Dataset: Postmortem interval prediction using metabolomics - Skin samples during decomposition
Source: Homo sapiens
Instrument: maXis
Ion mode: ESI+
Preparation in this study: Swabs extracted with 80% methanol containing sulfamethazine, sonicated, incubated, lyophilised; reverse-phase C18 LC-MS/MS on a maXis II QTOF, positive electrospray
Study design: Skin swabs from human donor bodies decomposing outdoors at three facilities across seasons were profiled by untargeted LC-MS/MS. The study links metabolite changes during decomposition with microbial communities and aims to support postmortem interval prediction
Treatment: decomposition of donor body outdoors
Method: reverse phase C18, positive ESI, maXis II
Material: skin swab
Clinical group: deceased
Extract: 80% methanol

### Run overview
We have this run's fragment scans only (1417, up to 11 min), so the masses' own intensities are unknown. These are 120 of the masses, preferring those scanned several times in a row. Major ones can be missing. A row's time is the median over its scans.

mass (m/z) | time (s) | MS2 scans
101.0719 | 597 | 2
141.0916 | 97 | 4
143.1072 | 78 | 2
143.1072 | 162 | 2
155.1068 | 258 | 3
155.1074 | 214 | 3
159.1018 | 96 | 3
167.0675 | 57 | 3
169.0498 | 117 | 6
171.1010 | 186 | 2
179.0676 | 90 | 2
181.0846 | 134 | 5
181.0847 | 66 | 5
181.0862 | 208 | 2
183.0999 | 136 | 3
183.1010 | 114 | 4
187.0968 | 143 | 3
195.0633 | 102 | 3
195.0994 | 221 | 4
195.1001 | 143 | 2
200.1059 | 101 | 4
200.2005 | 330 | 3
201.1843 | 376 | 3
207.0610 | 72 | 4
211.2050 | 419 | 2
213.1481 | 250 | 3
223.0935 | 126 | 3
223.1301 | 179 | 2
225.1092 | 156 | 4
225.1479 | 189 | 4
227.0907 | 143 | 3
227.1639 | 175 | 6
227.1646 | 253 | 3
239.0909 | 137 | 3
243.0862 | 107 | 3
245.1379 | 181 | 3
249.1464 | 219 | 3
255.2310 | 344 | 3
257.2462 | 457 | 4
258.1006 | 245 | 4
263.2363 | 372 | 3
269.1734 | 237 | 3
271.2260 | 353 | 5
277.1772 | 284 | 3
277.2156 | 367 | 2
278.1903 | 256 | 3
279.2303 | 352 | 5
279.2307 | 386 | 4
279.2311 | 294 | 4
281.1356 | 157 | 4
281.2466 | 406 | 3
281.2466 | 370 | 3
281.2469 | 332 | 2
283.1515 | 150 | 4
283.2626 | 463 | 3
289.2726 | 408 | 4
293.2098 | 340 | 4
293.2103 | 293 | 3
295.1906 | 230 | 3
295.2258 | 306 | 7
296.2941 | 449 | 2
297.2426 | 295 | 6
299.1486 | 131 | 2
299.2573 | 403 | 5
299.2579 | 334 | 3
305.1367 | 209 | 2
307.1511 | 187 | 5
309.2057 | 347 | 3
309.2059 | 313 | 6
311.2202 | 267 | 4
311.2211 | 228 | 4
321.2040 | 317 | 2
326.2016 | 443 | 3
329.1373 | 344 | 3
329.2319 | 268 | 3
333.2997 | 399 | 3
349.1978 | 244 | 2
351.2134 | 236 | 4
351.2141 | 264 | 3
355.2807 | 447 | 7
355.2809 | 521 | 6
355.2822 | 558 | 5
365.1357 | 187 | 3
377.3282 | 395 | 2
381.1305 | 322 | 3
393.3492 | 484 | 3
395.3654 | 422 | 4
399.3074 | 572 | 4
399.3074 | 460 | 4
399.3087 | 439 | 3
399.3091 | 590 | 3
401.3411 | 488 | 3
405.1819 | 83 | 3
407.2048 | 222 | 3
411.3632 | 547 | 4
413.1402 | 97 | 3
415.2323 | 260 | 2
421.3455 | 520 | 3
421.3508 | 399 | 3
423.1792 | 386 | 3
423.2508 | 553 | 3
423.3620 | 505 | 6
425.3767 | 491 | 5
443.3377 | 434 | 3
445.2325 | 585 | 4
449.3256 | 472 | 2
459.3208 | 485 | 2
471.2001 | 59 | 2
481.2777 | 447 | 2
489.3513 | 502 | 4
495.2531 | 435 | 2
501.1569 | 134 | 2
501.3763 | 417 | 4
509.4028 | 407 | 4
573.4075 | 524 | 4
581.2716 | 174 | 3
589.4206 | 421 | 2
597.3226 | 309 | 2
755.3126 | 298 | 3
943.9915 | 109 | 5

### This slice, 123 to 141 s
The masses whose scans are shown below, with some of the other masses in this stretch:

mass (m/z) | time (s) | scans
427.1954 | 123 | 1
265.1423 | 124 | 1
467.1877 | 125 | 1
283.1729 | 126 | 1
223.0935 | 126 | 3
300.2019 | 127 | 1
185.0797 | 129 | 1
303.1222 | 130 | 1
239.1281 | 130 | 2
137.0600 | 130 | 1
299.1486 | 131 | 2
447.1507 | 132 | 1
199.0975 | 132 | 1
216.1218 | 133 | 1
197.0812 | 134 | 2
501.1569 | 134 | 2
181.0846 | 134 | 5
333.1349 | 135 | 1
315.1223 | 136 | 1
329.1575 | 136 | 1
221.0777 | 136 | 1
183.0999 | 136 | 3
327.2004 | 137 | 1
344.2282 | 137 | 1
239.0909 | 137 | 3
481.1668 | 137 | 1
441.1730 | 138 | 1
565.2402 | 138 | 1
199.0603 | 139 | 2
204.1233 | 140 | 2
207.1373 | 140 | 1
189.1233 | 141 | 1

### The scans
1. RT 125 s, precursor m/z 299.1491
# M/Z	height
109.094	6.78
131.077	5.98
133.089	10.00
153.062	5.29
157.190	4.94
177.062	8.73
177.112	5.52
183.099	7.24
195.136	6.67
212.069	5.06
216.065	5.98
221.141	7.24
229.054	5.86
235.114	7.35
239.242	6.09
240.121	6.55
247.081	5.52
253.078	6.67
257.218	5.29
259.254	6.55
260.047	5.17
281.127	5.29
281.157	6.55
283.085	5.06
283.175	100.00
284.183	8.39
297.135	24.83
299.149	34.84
Ion formula probably C15H23O6+. This spectrum alone may not be enough to confirm it. Much of the strong signal is not assigned to this ion.

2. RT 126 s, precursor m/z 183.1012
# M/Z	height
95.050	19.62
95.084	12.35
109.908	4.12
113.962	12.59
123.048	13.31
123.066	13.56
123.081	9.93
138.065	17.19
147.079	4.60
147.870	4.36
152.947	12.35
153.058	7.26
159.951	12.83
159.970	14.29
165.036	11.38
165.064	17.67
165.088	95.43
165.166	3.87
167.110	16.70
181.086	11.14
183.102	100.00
Ion formula probably C10H15O3+.

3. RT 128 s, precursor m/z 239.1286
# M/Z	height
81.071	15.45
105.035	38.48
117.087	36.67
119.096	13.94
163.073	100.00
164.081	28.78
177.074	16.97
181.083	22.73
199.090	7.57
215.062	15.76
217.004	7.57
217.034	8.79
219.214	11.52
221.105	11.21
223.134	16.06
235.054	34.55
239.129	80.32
Composition C13H19O4+; not identified further. This scan alone may not settle the call. Much of the strong signal is not assigned to this ion.

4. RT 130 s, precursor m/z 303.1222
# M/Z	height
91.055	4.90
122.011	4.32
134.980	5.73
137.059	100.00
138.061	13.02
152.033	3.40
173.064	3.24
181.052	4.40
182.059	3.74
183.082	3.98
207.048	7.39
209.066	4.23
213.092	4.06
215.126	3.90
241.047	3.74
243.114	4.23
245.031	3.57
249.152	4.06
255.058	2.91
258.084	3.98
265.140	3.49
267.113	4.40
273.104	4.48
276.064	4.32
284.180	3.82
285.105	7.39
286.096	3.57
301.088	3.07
Ion C17H19O5+, likely [M+H]+ of C17H18O5; structure open. This scan alone may not settle the call.
Assigned peaks: m/z 91.055 C7H7+ | m/z 137.059 C8H9O2+ | m/z 181.052 C9H9O4+ | m/z 213.092 C14H13O2+ loss of C3H6O3

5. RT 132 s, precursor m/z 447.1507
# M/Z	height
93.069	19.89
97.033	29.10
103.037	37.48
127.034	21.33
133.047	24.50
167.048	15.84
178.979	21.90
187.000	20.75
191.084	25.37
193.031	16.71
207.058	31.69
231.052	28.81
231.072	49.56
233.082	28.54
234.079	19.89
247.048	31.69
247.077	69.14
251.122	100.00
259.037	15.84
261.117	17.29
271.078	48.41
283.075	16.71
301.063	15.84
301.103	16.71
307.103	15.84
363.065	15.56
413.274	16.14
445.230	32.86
Formula candidates: C20H23N4O8+ 0.10. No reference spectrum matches.

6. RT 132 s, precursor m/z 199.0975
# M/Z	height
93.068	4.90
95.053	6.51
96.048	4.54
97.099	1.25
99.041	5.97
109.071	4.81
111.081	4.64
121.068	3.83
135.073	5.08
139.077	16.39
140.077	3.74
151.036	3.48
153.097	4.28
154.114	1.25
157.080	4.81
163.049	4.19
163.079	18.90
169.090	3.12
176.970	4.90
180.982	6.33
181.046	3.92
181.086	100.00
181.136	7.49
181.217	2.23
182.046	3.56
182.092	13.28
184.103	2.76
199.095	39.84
Composition C10H15O4+; not identified further. This scan alone may not settle the call.
Assigned peaks: m/z 111.081 C7H11O+ loss of C3H4O3 | m/z 139.077 C8H11O2+ loss of C2H4O2 | m/z 181.086 C10H13O3+ loss of H2O | m/z 199.095 precursor

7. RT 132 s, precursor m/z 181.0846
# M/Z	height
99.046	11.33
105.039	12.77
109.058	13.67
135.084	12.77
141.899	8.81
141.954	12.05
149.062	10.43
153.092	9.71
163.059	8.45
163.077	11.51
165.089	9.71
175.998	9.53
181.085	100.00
Ion formula probably C10H13O3+. This scan alone may not settle the call.

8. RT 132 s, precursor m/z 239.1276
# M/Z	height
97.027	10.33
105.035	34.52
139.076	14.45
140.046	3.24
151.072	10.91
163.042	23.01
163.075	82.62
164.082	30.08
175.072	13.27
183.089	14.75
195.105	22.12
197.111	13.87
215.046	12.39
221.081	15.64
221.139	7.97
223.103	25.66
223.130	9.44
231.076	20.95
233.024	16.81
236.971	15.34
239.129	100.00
Composition C13H19O4+; not identified further. This scan alone may not settle the call.

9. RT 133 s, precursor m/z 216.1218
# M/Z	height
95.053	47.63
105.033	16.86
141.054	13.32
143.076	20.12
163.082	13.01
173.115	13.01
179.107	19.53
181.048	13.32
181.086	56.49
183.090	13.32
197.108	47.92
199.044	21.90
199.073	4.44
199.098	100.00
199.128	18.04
Ion formula probably C10H18NO4+.

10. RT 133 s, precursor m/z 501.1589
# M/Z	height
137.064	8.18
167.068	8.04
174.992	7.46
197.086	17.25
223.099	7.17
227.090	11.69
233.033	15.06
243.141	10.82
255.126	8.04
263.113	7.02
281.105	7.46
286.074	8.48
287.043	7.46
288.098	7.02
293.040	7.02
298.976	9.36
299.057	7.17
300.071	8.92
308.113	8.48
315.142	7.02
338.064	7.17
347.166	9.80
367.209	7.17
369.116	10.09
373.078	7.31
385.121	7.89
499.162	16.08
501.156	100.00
Ion formula probably C20H30NaO13+. This ion alone may not settle the call.

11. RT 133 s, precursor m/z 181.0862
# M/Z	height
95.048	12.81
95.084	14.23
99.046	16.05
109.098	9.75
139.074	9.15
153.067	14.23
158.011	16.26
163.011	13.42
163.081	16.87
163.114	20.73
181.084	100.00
Ion formula probably C10H13O3+. This scan alone may not settle the call.

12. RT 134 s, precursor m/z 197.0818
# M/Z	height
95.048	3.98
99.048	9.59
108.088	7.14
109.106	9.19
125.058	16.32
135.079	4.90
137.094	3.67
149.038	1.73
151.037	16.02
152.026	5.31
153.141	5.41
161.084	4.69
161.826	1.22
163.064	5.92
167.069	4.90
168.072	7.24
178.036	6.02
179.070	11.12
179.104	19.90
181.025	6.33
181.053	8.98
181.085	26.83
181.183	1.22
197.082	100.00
Composition C10H13O4+; not identified further. This scan alone may not settle the call.

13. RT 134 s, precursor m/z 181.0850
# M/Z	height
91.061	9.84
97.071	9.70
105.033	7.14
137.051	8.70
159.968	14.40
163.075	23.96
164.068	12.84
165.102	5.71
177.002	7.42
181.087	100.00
Ion formula probably C10H13O3+.

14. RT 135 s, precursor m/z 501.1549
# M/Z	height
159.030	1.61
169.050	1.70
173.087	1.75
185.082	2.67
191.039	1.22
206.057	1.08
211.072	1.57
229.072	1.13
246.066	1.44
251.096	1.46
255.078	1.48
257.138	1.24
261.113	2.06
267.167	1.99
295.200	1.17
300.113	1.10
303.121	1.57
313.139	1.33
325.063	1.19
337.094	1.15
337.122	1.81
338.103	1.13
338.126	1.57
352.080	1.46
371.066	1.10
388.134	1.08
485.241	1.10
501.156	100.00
[M+Na]+ of C20H30O13; a weak lead is Kelampayoside A, COc1cc(OC2OC(COC3OCC(O)(CO)C3O)C(O)C(O)C2O)cc(OC)c1OC or something close to it. This ion alone may not settle the call.
Assigned peaks: m/z 159.030 C6H7O5+ | m/z 169.050 C8H9O4+ | m/z 185.082 C9H13O4+ | m/z 211.072 C12H12NaO2+ | m/z 229.072 C10H13O6+ | m/z 313.139 C17H22NaO4+ | m/z 337.094 C9H21O13+

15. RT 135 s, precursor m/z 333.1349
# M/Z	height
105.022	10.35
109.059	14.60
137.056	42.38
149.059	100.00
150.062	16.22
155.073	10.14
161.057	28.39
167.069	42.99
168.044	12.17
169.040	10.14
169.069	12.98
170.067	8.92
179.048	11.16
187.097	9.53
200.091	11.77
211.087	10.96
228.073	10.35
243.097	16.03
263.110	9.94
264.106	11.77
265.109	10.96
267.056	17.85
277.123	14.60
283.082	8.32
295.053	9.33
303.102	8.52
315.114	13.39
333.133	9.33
Ion formula probably C18H21O6+. This ion alone may not settle the call. Much of the strong signal is not assigned to this ion.

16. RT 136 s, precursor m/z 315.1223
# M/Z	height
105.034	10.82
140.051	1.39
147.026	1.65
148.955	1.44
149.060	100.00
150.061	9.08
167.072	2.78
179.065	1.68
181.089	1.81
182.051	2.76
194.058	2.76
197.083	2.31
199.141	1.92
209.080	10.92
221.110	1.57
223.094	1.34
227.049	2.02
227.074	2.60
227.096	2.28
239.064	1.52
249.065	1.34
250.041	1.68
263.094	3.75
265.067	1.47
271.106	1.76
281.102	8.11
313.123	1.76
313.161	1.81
[M+H]+ of C18H18O5, probably Diethylene glycol dibenzoate, O=C(OCCOCCOC(=O)c1ccccc1)c1ccccc1.
Possible structures for C18H18O5 [M+H]+ (probability): Diethylene glycol dibenzoate, O=C(OCCOCCOC(=O)c1ccccc1)c1ccccc1: 0.80 | other: 0.20
Assigned peaks: m/z 105.034 C7H5O+ benzoyl | m/z 149.060 C9H9O2+ (piece *CCOC(=O)c1ccccc1) | m/z 209.080 C11H13O4+ (piece *OCCOCCOC(=O)c1ccccc1)

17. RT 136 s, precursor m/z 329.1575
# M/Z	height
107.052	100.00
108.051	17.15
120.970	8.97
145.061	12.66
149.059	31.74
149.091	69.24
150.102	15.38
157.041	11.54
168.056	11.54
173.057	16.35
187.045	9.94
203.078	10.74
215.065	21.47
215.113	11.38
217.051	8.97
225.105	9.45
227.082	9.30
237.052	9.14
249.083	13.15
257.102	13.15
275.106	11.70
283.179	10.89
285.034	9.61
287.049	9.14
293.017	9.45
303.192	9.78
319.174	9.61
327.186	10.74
Ion formula probably C16H25O7+. This scan alone may not settle the call. Much of the strong signal is not assigned to this ion.

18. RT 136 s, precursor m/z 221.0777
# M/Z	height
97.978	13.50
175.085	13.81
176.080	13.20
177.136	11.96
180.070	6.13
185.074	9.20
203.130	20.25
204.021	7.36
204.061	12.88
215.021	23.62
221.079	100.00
Ion formula probably C10H14NaO4+. This ion alone may not settle the call.

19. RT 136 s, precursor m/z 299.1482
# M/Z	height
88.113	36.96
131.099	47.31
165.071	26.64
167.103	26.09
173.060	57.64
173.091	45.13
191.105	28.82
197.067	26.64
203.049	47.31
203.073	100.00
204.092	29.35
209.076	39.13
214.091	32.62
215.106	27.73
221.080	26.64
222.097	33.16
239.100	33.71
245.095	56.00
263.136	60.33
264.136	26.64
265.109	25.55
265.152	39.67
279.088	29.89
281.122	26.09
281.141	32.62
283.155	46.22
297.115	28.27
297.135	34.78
Mass differences fit H2O to 281.141. Small ions: 88.113 C5H14N+. No confident formula. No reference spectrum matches.

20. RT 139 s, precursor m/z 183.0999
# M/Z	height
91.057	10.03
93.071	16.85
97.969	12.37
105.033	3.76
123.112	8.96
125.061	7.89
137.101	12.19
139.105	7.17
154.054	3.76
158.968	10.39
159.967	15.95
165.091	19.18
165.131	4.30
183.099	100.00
Ion formula probably C10H15O3+. This scan alone may not settle the call.

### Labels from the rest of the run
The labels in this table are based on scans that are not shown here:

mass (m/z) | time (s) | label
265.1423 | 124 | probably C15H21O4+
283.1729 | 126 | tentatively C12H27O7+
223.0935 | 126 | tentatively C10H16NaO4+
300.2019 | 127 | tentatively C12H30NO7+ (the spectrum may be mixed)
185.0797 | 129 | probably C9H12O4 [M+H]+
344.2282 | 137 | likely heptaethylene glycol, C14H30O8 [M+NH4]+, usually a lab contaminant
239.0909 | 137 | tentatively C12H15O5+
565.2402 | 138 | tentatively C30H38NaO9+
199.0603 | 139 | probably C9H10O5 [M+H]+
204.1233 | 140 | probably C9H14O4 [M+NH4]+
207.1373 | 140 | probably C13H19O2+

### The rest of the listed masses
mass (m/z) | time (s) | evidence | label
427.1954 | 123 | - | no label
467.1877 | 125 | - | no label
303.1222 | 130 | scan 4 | probably C17H18O5 [M+H]+
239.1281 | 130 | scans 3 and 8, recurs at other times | probably C13H19O4+ (the spectrum may be mixed) (perhaps background, or a peak's tail)
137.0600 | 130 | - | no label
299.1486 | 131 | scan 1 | tentatively C15H23O6+ (the spectrum may be mixed)
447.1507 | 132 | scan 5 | no label
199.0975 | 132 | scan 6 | probably C10H15O4+
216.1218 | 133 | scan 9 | tentatively C10H18NO4+
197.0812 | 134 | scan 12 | probably C10H13O4+
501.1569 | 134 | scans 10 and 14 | tentatively Kelampayoside A or an isomer, C20H30O13 [M+Na]+
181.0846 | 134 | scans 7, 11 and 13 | tentatively C10H13O3+
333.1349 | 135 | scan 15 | tentatively C18H21O6+ (the spectrum may be mixed)
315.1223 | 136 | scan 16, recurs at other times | likely Diethylene glycol dibenzoate, C18H18O5 [M+H]+, usually a lab contaminant (perhaps background, or a peak's tail)
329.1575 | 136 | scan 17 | tentatively C16H25O7+ (the spectrum may be mixed)
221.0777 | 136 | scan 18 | tentatively C10H14NaO4+
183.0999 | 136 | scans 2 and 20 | tentatively C10H15O3+
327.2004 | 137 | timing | probably [M+H]+ of the molecule that gives 344.2282 (likely heptaethylene glycol), usually a lab contaminant
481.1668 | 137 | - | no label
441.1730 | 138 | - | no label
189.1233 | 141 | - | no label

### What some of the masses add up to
- At 137 s, 2 masses probably come from one molecule, likely heptaethylene glycol (C14H30O8), usually a lab contaminant: 344.2282 [M+NH4]+ and 327.2004 [M+H]+.